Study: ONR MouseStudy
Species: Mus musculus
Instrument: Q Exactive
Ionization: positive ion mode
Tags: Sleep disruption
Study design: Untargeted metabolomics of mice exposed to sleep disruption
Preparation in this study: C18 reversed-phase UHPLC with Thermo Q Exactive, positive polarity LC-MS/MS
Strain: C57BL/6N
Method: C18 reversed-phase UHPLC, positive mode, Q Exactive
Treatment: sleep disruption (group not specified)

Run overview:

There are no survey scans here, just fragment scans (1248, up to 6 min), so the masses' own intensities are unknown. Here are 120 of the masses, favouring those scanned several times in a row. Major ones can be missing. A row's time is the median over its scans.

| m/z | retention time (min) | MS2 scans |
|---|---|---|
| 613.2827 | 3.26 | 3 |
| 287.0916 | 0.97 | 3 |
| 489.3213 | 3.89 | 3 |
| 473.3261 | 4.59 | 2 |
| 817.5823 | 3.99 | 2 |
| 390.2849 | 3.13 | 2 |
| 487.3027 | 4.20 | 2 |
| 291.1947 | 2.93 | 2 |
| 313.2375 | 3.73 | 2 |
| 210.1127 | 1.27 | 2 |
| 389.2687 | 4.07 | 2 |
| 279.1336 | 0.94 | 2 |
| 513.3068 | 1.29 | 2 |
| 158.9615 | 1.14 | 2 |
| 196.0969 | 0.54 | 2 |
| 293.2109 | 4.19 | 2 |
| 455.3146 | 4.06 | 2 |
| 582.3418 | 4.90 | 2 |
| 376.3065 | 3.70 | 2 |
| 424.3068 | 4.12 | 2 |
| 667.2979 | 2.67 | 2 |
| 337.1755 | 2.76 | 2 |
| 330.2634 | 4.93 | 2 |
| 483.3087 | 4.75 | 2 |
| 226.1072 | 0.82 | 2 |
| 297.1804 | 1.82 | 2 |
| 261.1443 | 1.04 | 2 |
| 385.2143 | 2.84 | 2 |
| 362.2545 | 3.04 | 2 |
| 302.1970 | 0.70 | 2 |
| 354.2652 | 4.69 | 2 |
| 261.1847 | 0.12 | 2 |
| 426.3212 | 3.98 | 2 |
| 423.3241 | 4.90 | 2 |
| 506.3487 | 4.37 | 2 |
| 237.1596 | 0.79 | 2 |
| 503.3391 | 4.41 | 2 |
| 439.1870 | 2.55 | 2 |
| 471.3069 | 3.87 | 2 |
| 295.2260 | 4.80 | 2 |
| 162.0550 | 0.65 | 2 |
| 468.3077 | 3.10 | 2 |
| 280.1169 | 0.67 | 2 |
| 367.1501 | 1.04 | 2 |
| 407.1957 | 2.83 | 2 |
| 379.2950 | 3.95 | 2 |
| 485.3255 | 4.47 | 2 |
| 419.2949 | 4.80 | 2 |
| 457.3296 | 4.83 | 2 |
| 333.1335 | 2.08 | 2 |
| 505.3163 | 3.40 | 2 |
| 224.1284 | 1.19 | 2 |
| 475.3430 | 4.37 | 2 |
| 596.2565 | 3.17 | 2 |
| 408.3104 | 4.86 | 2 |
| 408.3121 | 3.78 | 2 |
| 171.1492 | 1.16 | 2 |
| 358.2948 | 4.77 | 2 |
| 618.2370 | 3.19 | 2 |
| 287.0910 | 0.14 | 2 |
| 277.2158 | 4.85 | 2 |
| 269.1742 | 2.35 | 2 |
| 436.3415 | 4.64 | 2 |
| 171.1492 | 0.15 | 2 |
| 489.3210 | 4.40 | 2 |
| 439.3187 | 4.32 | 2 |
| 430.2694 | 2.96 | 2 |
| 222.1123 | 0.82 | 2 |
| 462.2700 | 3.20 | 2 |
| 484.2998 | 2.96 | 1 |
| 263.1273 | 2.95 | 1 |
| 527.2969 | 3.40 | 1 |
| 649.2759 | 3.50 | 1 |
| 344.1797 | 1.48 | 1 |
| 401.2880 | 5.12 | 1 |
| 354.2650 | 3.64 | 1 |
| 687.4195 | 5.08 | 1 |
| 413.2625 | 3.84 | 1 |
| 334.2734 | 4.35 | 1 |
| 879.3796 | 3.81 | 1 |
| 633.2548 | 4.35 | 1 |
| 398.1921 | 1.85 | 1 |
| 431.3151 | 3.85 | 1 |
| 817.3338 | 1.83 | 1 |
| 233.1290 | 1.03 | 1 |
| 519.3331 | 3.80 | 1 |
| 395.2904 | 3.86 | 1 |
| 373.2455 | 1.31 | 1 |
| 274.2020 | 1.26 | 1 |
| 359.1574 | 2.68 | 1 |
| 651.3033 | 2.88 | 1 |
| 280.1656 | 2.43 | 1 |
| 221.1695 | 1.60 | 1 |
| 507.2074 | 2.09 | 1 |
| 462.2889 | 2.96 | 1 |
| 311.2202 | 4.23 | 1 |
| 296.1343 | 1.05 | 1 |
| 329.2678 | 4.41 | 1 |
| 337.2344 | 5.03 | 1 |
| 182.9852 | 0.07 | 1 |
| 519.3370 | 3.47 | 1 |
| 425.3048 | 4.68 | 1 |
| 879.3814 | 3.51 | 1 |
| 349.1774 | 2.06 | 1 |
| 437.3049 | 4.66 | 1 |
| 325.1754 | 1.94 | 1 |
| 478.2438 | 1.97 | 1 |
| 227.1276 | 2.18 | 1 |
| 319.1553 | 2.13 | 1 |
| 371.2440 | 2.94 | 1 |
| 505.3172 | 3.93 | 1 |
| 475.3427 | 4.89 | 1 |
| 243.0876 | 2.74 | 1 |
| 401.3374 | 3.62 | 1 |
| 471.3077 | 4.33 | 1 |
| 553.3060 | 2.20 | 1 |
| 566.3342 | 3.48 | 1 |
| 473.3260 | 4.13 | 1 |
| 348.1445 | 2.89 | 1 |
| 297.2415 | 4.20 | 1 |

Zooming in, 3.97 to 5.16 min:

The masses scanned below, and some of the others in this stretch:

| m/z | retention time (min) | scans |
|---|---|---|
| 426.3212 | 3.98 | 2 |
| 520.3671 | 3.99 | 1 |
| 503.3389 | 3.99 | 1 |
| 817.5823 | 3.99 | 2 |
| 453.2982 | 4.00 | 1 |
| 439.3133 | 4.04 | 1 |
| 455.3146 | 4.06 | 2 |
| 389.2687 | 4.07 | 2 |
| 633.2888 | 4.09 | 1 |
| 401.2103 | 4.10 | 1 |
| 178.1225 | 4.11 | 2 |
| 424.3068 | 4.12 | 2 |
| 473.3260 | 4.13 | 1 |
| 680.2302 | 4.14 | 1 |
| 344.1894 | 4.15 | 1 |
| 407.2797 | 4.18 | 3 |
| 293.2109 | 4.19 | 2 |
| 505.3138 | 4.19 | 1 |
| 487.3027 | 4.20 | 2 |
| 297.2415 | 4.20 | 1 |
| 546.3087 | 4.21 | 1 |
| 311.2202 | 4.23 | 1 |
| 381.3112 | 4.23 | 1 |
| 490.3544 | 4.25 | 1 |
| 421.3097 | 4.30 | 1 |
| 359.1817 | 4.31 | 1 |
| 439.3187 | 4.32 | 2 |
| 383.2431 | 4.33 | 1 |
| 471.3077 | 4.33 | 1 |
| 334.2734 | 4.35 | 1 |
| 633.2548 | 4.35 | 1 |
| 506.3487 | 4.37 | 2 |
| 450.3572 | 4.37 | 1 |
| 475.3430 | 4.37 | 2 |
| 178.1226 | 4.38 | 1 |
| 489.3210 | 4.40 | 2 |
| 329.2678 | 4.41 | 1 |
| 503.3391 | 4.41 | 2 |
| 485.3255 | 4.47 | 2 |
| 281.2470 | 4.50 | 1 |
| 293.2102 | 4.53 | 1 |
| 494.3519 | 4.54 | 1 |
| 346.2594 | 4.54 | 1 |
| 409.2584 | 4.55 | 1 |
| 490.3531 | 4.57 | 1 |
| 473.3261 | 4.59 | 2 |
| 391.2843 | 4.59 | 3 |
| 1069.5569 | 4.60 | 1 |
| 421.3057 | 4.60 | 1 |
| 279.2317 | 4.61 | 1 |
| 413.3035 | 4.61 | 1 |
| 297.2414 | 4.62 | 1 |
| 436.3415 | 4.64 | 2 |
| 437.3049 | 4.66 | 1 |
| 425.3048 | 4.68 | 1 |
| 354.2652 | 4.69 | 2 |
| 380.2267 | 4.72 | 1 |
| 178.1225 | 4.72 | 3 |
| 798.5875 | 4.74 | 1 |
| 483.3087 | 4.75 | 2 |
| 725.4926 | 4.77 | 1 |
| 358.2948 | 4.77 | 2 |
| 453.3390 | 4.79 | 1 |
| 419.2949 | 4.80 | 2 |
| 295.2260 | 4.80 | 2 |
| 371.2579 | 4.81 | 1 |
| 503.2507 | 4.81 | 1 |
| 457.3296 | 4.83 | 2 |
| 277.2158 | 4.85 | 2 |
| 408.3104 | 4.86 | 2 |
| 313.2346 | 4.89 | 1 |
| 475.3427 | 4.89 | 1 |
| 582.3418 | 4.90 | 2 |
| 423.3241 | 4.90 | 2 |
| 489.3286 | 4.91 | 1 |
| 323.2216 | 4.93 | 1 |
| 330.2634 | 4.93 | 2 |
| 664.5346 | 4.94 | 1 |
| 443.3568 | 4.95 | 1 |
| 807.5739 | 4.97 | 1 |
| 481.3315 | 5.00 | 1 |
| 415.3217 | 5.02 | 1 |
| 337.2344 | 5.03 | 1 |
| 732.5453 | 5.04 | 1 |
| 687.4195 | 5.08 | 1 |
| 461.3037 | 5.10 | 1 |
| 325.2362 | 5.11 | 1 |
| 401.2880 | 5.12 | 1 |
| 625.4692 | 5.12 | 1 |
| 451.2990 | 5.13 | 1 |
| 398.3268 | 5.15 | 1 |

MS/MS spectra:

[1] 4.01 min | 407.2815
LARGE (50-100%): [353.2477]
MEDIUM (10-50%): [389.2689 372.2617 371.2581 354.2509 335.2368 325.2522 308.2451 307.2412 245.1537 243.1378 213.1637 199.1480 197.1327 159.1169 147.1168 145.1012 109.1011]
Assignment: The precursor loses H4O2 (two waters) to 371.2581. Level 2: 3-alpha-7-beta-12-keto | C24H38O5 | [M+H]+ | CC(CCC(=O)O)C1CCC2C3C(O)CC4CC(O)CCC4(C)C3CC(=O)C12C

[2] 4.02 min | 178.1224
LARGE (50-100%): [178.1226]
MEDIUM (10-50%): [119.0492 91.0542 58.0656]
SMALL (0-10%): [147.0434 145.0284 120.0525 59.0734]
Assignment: The ion is C11H16NO+. Class: Benzene and substituted derivatives.
Candidates for C11H16NO [M]+, with the chance of each: (3-formylphenyl)methyl-trimethylazanium, C[N+](C)(C)Cc1cccc(C=O)c1, p=0.34; (2-formylphenyl)methyl-trimethylazanium, C[N+](C)(C)Cc1ccccc1C=O, p=0.27; trimethyl(phenacyl)azanium, C[N+](C)(C)CC(=O)c1ccccc1, p=0.16; (4-formylphenyl)methyl-trimethylazanium, C[N+](C)(C)Cc1ccc(C=O)cc1, p=0.04; not listed, p=0.19

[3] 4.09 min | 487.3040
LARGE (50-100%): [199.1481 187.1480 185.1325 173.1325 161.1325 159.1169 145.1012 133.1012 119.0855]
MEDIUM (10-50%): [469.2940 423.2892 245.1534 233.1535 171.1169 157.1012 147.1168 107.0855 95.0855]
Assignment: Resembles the [M+H]+ spectrum of ilexgeninA (CC1CCC2(C(=O)O)CCC3(C)C(=CCC4C5(C)CCC(O)C(C)(C(=O)O)C5CCC43C)C2C1(C)O, m/z 503.3367); the precursor differs by -CH4. Formula C29H42O6, [M+H]+. The link is tentative.

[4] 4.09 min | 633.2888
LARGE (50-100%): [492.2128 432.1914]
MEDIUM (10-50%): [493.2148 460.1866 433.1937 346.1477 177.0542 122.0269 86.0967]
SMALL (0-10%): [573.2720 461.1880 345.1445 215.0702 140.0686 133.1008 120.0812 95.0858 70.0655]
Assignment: Fragments with one fitting formula: 133.1008 C10H13+, 120.0812 C8H10N+, 95.0858 C7H11+, 86.0967 C5H12N+, 70.0655 C4H8N+. Commonly read as 86.0967 (leucine or isoleucine immonium), though other structures fit.

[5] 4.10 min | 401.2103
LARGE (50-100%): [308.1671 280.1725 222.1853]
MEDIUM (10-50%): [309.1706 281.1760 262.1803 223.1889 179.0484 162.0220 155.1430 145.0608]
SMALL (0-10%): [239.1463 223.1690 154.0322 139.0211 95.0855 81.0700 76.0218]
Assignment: Peaks explained: 308.1671 C17H26NO2S+, 222.1853 C14H24NO+. Ion C19H33N2O5S+, likely [M+H]+ of C19H32N2O5S; structure open. Class: Carboxylic acids and derivatives.

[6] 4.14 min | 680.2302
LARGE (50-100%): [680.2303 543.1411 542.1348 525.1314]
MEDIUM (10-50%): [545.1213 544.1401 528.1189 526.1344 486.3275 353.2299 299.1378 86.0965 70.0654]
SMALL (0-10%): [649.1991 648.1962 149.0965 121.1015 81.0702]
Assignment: Fragments with one fitting formula: 149.0965 C10H13O+, 121.1015 C9H13+, 86.0965 C5H12N+, 81.0702 C6H9+, 70.0654 C4H8N+. Commonly read as 70.0654 (proline immonium), though other structures fit.

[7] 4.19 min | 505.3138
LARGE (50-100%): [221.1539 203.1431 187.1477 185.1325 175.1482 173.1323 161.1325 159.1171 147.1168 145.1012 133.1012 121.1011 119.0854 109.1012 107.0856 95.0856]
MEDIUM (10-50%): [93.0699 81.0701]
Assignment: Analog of ilexgeninA (CC1CCC2(C(=O)O)CCC3(C)C(=CCC4C5(C)CCC(O)C(C)(C(=O)O)C5CCC43C)C2C1(C)O); mass difference +1.9793, +O -CH2. Formula C29H44O7, [M+H]+. Treat the relationship as a lead only.

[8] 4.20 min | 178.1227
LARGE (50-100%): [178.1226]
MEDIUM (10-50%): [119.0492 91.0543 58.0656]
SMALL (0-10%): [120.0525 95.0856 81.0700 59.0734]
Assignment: Assigned ions: 119.0492 C8H7O+, 91.0543 C7H7+, 58.0656 C3H8N+. The ion is C11H16NO+.
Candidates for C11H16NO [M]+, with the chance of each: (3-formylphenyl)methyl-trimethylazanium, C[N+](C)(C)Cc1cccc(C=O)c1, p=0.34; (2-formylphenyl)methyl-trimethylazanium, C[N+](C)(C)Cc1ccccc1C=O, p=0.27; trimethyl(phenacyl)azanium, C[N+](C)(C)CC(=O)c1ccccc1, p=0.16; (4-formylphenyl)methyl-trimethylazanium, C[N+](C)(C)Cc1ccc(C=O)cc1, p=0.04; not listed, p=0.19

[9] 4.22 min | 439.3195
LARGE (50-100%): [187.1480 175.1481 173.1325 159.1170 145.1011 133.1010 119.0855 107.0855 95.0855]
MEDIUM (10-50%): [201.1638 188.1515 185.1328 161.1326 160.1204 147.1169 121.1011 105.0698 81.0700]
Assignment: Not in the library, but it fragments like 3-Hydroxy-11-ursen-28,13-olide (CC1CCC23CCC4(C)C5(C)CCC6C(C)(C)C(O)CCC6(C)C5C=CC4(OC2=O)C3C1C) offset by -16.0313 = -CH4. So [M+H]+ of C29H42O3. The scaffold is a hypothesis.

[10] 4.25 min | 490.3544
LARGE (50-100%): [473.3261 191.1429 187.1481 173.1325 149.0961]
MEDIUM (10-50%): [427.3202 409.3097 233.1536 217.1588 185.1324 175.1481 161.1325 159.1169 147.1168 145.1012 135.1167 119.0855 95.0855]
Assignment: Assigned product ions: 173.1325 C13H17+, 149.0961 C10H13O+. Ion C29H48NO5+, likely [M+NH4]+ of C29H44O5; structure open.

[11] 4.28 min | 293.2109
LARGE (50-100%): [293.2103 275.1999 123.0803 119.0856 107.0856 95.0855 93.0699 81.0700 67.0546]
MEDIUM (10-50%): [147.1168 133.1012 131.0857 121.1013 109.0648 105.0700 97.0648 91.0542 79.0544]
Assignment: Fragments: 275.1999 C18H27O2+, 93.0699 C7H9+, 81.0700 C6H9+. The ion is C18H29O3+.

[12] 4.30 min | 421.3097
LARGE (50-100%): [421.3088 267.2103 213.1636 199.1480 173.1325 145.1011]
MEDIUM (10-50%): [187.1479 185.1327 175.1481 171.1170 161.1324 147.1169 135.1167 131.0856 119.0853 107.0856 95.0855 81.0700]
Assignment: Appears at about the same time as scan 9, and together they fit one molecule, C29H42O3, as [M+H]+ there and [M+H-H2O]+ here. So this ion is probably C29H41O2+.

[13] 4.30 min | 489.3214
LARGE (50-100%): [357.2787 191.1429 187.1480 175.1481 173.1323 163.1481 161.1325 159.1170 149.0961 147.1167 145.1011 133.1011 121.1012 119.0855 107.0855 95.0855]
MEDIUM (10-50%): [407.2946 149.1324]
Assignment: The ion is C29H45O6+.

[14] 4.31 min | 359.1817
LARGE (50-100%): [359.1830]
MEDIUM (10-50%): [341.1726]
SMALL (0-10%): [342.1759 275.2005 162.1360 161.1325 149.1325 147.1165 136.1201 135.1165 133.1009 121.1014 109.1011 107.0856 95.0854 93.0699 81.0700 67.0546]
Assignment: Assigned product ions: 341.1726 C19H26NaO4+, 147.1165 C11H15+, 109.1011 C8H13+, 107.0856 C8H11+, 95.0854 C7H11+, 81.0700 C6H9+. Ion C19H28NaO5+, likely [M+Na]+ of C19H28O5; structure open.

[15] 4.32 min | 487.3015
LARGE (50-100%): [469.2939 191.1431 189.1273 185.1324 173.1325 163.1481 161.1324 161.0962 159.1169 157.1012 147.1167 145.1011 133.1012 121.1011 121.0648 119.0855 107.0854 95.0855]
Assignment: Appears at about the same time as scan 7, and together they fit one molecule, C29H44O7, as [M+H]+ there and [M+H-H2O]+ here. So this ion is probably C29H43O6+.

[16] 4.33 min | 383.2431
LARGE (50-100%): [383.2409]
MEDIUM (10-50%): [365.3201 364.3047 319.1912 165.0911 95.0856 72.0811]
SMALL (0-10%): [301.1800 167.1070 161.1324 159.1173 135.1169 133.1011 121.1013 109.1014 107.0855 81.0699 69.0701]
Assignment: Fragments with one fitting formula: 109.1014 C8H13+, 107.0855 C8H11+, 95.0856 C7H11+, 81.0699 C6H9+, 72.0811 C4H10N+.

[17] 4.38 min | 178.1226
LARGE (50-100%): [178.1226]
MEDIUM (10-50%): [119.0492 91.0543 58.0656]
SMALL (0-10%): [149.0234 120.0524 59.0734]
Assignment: Fragment formulas: 119.0492 C8H7O+, 58.0656 C3H8N+. The ion is C11H16NO+. Class: Benzene and substituted derivatives.
Candidates for C11H16NO [M]+, with the chance of each: (3-formylphenyl)methyl-trimethylazanium, C[N+](C)(C)Cc1cccc(C=O)c1, p=0.34; (2-formylphenyl)methyl-trimethylazanium, C[N+](C)(C)Cc1ccccc1C=O, p=0.27; trimethyl(phenacyl)azanium, C[N+](C)(C)CC(=O)c1ccccc1, p=0.16; (4-formylphenyl)methyl-trimethylazanium, C[N+](C)(C)Cc1ccc(C=O)cc1, p=0.04; not listed, p=0.19

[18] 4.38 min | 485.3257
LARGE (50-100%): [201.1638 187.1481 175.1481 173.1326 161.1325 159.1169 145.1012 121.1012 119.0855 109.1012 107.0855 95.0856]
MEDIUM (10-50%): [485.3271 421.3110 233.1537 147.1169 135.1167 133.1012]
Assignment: Assigned ions: 187.1481 C14H19+, 173.1326 C13H17+, 95.0856 C7H11+. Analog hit: Asiatic Acid | CC1CCC2(C(=O)O)CCC3(C)C(=CCC4C5(C)CC(O)C(O)C(C)(CO)C5CCC43C)C2C1C | [M+H-H2O]+ | delta +13.9793 | +O -H2. That gives C30H45O5+. Most simply CH2 oxidized to a carbonyl, position undetermined. Treat the relationship as a lead only.

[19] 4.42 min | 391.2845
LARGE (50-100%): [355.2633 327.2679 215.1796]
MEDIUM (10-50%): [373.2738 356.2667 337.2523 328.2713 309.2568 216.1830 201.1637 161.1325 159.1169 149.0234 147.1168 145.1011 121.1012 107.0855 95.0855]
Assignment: Fragment formulas: 373.2738 C24H37O3+, 355.2633 C24H35O2+, 327.2679 C23H35O+, 309.2568 C23H33+, 215.1796 C16H23+, 107.0855 C8H11+. [M+H]+ of 12-Ketolithocholic acid (C24H38O4); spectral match. CC(CCC(=O)O)C1CCC2C3CCC4CC(O)CCC4(C)C3CC(=O)C12C

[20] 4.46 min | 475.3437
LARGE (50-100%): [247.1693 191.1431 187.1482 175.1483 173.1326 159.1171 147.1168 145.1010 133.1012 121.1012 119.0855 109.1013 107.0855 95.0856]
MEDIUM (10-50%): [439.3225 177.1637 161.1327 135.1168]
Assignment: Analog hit: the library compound | CC(C(O)C=CC(C)(C)O)C1CCC2(C)C3C(=O)C=C4C(CCC(O)C4(C)C)C3(C)CCC12C | [M+H]+ | delta +1.9793 | +O -CH2. That gives C29H46O5 ([M+H]+). Treat the relationship as a lead only.

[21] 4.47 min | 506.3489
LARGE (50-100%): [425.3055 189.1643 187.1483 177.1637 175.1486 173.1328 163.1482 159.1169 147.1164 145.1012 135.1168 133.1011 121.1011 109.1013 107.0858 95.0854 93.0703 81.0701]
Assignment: Peaks explained: 173.1328 C13H17+, 159.1169 C12H15+, 109.1013 C8H13+. Level 4: C29H48NO6+.

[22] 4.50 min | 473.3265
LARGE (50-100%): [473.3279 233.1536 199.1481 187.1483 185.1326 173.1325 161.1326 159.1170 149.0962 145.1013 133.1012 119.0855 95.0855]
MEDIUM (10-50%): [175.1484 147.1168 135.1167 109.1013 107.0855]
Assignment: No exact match. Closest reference: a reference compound, C=C(C)C1CCC2(C(=O)O)CCC3(C)C(CCC4C5(C)CCC(=O)C(C)(C)C5C(O)CC43C)C12 ([M+H]+ 471.3469), shifted by +1.9793 (+O -CH2). That gives C29H44O5 ([M+H]+). The formula is firmer than the structure.

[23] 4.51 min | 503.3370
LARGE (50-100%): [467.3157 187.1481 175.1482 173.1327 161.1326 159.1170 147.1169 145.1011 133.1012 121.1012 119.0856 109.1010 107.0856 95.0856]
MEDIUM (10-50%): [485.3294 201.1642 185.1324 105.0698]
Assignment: Fragment formulas: 187.1481 C14H19+, 175.1482 C13H19+, 173.1327 C13H17+, 159.1170 C12H15+, 145.1011 C11H13+, 95.0856 C7H11+. [M+H]+ of C30H46O6. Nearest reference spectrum ilexgeninA, CC1CCC2(C(=O)O)CCC3(C)C(=CCC4C5(C)CCC(O)C(C)(C(=O)O)C5CCC43C)C2C1(C)O; the fit is partial, so an isomer is as likely.

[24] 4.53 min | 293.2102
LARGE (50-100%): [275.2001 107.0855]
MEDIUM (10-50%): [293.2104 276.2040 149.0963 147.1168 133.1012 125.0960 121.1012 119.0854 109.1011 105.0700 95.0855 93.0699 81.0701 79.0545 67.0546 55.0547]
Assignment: The ion is C18H29O3+.

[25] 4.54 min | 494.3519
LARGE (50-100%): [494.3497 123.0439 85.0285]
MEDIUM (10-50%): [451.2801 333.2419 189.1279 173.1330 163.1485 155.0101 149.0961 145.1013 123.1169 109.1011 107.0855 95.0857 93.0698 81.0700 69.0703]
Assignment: Fragments with one fitting formula: 107.0855 C8H11+, 95.0857 C7H11+, 93.0698 C7H9+, 85.0285 C4H5O2+, 81.0700 C6H9+.

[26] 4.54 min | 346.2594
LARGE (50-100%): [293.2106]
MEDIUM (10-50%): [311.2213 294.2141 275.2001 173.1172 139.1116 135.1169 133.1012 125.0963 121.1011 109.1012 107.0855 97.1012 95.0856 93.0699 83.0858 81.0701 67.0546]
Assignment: Precursor loses H2O + NH3 to 311.2213. A weak lead: FA 18:2;O3, C18H32O5, [M+NH4]+.

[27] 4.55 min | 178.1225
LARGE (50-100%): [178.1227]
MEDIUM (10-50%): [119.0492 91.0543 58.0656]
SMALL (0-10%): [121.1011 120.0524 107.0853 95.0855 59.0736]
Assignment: The ion is C11H16NO+.
Candidates for C11H16NO [M]+, with the chance of each: (3-formylphenyl)methyl-trimethylazanium, C[N+](C)(C)Cc1cccc(C=O)c1, p=0.34; (2-formylphenyl)methyl-trimethylazanium, C[N+](C)(C)Cc1ccccc1C=O, p=0.27; trimethyl(phenacyl)azanium, C[N+](C)(C)CC(=O)c1ccccc1, p=0.16; (4-formylphenyl)methyl-trimethylazanium, C[N+](C)(C)Cc1ccc(C=O)cc1, p=0.04; not listed, p=0.19

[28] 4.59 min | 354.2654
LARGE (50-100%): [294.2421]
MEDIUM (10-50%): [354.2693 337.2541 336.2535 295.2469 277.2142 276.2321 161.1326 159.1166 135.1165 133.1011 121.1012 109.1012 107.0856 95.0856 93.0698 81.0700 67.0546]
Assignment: The ion is C20H36NO4+.

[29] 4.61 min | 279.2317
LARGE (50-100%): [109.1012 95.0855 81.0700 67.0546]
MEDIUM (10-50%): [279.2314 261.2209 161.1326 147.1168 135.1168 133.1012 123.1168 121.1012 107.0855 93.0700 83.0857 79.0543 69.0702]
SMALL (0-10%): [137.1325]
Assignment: Assigned product ions: 95.0855 C7H11+, 81.0700 C6H9+, 67.0546 C5H7+. The ion is C18H31O2+. Class: Fatty Acyls. Possibly formed in the source.

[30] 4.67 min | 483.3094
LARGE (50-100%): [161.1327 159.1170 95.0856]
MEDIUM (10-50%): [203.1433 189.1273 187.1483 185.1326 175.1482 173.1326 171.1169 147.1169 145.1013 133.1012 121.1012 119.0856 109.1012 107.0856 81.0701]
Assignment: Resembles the [M+H]+ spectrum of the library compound (C#CCOC(=O)C1(C)CCC2(C)CCC3(C)C(=C2C1)CC(=O)C1C2(C)CCC(OC(C)=O)C(C)(C)C2CCC13C, m/z 551.3731); the precursor differs by -C5H8. Formula C30H42O5, [M+H]+. Treat the relationship as a lead only.

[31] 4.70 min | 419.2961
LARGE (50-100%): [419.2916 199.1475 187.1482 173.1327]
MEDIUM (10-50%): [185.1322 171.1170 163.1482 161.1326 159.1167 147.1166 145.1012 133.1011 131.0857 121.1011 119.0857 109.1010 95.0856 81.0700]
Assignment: Fragments: 199.1475 C15H19+, 187.1482 C14H19+, 173.1327 C13H17+. The ion is C29H39O2+.

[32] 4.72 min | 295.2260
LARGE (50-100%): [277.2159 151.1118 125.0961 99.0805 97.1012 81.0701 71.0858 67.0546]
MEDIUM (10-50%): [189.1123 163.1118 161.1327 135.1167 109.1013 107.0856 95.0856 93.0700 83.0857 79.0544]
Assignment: The ion is C18H31O3+.

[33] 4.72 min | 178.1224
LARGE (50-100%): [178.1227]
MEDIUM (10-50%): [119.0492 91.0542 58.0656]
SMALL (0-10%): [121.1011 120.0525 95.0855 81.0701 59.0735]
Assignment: The ion is C11H16NO+.
Candidates for C11H16NO [M]+, with the chance of each: (3-formylphenyl)methyl-trimethylazanium, C[N+](C)(C)Cc1cccc(C=O)c1, p=0.34; (2-formylphenyl)methyl-trimethylazanium, C[N+](C)(C)Cc1ccccc1C=O, p=0.27; trimethyl(phenacyl)azanium, C[N+](C)(C)CC(=O)c1ccccc1, p=0.16; (4-formylphenyl)methyl-trimethylazanium, C[N+](C)(C)Cc1ccc(C=O)cc1, p=0.04; not listed, p=0.19

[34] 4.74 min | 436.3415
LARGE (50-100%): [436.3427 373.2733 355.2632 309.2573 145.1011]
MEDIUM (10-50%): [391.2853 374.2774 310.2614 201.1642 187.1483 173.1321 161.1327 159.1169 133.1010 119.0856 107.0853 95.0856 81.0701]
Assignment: The ion is C26H46NO4+.

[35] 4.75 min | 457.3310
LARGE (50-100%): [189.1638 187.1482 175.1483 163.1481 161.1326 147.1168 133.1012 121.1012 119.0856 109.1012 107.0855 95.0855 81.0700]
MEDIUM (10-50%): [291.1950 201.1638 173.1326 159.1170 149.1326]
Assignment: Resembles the [M+H]+ spectrum of Betulonic acid (C=C(C)C1CCC2(C(=O)O)CCC3(C)C(CCC4C5(C)CCC(=O)C(C)(C)C5CCC43C)C12, m/z 455.3520); the precursor differs by +O -CH2. That gives C29H44O4 ([M+H]+). The link is tentative.

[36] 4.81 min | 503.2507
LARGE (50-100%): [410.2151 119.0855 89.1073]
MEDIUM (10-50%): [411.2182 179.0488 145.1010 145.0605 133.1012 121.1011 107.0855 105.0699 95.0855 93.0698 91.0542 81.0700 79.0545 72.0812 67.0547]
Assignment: Fragments with one fitting formula: 119.0855 C9H11+, 93.0698 C7H9+, 89.1073 C4H13N2+, 81.0700 C6H9+, 72.0812 C4H10N+.

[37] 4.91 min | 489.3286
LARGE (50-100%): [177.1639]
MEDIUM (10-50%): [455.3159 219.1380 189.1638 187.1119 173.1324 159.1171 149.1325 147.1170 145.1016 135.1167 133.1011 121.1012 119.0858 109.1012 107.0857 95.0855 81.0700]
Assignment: Fragments with one fitting formula: 149.1325 C11H17+, 135.1167 C10H15+, 121.1012 C9H13+, 109.1012 C8H13+, 95.0855 C7H11+.

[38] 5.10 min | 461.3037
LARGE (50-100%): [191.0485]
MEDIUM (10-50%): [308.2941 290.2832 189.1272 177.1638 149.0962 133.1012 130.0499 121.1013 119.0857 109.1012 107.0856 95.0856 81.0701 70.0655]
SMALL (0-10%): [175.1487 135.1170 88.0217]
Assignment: Fragments with one fitting formula: 133.1012 C10H13+, 130.0499 C5H8NO3+, 109.1012 C8H13+, 95.0856 C7H11+, 81.0701 C6H9+. Formula candidates: C23H45N2O5S+, score 0.11.

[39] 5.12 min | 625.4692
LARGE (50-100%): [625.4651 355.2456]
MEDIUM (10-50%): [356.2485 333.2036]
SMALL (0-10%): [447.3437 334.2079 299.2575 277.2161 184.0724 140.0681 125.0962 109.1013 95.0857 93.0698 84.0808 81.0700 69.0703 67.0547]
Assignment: Fragments with one fitting formula: 109.1013 C8H13+, 95.0857 C7H11+, 84.0808 C5H10N+, 81.0700 C6H9+, 69.0703 C5H9+.

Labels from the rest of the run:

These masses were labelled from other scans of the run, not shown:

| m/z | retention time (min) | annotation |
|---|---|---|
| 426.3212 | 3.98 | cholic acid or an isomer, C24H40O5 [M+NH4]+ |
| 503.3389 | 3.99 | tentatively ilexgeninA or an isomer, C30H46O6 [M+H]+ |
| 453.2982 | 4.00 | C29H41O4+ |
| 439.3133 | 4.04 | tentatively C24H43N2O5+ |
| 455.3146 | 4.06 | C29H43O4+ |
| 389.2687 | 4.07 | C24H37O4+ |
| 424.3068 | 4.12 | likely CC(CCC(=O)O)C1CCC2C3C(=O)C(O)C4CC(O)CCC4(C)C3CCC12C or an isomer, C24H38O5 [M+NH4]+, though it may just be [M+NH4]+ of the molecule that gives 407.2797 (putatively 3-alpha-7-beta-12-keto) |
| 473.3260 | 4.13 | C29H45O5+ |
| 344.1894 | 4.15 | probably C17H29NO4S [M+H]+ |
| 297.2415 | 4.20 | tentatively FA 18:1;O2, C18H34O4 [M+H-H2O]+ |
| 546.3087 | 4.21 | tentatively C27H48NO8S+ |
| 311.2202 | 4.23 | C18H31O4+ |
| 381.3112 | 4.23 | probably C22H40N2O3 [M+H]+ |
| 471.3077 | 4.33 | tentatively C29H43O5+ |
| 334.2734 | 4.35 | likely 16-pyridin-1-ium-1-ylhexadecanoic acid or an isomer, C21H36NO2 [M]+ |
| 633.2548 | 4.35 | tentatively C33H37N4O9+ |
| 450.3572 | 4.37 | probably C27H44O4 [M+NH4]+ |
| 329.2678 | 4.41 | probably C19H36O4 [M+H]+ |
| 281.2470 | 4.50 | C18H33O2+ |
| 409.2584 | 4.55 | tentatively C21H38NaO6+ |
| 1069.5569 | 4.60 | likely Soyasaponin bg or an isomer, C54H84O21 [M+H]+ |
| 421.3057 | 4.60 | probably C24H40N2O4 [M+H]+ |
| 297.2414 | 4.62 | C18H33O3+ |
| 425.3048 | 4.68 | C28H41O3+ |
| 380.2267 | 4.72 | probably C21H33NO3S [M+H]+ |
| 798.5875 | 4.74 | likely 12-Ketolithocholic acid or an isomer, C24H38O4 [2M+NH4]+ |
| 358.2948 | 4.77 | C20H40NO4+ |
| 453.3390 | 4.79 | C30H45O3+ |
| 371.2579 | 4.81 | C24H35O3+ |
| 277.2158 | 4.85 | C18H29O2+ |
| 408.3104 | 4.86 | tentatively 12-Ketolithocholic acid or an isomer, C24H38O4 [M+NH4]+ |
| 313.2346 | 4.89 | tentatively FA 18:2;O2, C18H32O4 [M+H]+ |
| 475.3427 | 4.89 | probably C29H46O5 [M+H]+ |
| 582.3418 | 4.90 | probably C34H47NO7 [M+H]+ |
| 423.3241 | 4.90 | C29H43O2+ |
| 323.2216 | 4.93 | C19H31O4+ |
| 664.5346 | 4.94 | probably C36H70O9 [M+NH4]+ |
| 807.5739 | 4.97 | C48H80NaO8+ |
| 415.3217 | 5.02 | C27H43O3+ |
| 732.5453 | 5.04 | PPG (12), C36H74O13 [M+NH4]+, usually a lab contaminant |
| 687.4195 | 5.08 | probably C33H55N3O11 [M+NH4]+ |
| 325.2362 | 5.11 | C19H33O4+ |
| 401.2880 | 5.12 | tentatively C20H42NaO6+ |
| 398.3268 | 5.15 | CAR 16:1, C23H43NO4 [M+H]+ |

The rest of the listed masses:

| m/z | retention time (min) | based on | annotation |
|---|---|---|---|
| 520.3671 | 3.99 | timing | probably [M+NH4]+ of the molecule that gives 503.3389 (tentatively ilexgeninA or an isomer) |
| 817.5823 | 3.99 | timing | probably [2M+H]+ of the molecule that gives 426.3212 (cholic acid or an isomer) |
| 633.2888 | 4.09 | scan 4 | no label |
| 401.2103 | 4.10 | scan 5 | probably C19H32N2O5S [M+H]+ |
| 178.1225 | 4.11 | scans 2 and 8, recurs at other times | C11H16NO+ (perhaps background, or a peak's tail) |
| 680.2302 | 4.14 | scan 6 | no label |
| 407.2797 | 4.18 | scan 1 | putatively 3-alpha-7-beta-12-keto, C24H38O5 [M+H]+ |
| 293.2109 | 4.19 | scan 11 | C18H29O3+ |
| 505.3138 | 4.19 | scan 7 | probably C29H44O7 [M+H]+ |
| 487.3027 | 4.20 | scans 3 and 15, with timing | probably [M+H-H2O]+ of the molecule that gives 505.3138 (C29H44O7) |
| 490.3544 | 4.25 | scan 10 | probably C29H44O5 [M+NH4]+ |
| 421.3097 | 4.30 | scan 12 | C29H41O2+ |
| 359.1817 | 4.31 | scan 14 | probably C19H28O5 [M+Na]+ |
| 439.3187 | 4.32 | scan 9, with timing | probably [M+H-2H2O]+ of the molecule that gives 475.3430 (C29H46O5) |
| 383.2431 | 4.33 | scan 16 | no label |
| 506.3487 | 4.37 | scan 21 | C29H48NO6+ |
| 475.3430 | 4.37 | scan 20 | probably C29H46O5 [M+H]+ |
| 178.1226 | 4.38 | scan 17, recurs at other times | C11H16NO+ (perhaps background, or a peak's tail) |
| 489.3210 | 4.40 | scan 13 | C29H45O6+ |
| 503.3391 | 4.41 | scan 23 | tentatively ilexgeninA or an isomer, C30H46O6 [M+H]+ |
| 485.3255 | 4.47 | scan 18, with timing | probably [M+H-H2O]+ of the molecule that gives 503.3391 (tentatively ilexgeninA or an isomer) |
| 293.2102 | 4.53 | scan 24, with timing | probably [M+H-2H2O]+ of the molecule that gives 346.2594 (tentatively FA 18:2;O3) |
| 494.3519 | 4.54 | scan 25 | no label |
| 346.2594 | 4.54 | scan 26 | tentatively FA 18:2;O3, C18H32O5 [M+NH4]+ |
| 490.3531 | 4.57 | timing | probably [M+NH4]+ of the molecule that gives 473.3261 (C29H44O5) |
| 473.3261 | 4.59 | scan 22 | probably C29H44O5 [M+H]+ |
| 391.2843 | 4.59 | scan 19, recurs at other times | putatively 12-Ketolithocholic acid, C24H38O4 [M+H]+ (perhaps background, or a peak's tail) |
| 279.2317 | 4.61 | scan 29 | C18H31O2+ |
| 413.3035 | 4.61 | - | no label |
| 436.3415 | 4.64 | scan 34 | C26H46NO4+ |
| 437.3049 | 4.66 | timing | probably [M+H-2H2O]+ of the molecule that gives 473.3261 (C29H44O5) |
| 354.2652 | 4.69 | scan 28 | C20H36NO4+ |
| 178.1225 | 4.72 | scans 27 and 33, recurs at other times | C11H16NO+ (perhaps background, or a peak's tail) |
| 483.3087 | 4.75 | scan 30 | probably C30H42O5 [M+H]+ |
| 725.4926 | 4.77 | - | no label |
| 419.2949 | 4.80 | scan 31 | C29H39O2+ |
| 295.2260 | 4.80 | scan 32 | C18H31O3+ |
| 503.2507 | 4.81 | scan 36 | no label |
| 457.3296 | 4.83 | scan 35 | probably C29H44O4 [M+H]+ |
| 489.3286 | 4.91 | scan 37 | no label |
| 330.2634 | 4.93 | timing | probably [M+NH4]+ of the molecule that gives 313.2346 (tentatively FA 18:2;O2) |
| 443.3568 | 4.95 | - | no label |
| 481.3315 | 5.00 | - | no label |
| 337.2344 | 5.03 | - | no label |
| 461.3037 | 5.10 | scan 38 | no label |
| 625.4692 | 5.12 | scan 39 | no label |
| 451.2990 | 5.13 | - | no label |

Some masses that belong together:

- At 3.98 min, 2 masses probably come from one molecule, cholic acid or an isomer (C24H40O5): 426.3212 [M+NH4]+ and 817.5823 [2M+H]+.
- At 3.99 min, 2 masses probably come from one molecule, tentatively ilexgeninA or an isomer (C30H46O6): 503.3389 [M+H]+ and 520.3671 [M+NH4]+.
- At 4.19 min, 2 masses probably come from one molecule, C29H44O7: 505.3138 [M+H]+ and 487.3027 [M+H-H2O]+.
- At 4.37 min, 2 masses probably come from one molecule, C29H46O5: 475.3430 [M+H]+ and 439.3187 [M+H-2H2O]+.
- At 4.41 min, 2 masses probably come from one molecule, tentatively ilexgeninA or an isomer (C30H46O6): 503.3391 [M+H]+ and 485.3255 [M+H-H2O]+.
- At 4.54 min, 2 masses probably come from one molecule, tentatively FA 18:2;O3 (C18H32O5): 346.2594 [M+NH4]+ and 293.2102 [M+H-2H2O]+.
- At 4.59 min, 3 masses probably come from one molecule, C29H44O5: 473.3261 [M+H]+, 490.3531 [M+NH4]+ and 437.3049 [M+H-2H2O]+.
- At 4.89 min, 2 masses probably come from one molecule, tentatively FA 18:2;O2 (C18H32O4): 313.2346 [M+H]+ and 330.2634 [M+NH4]+.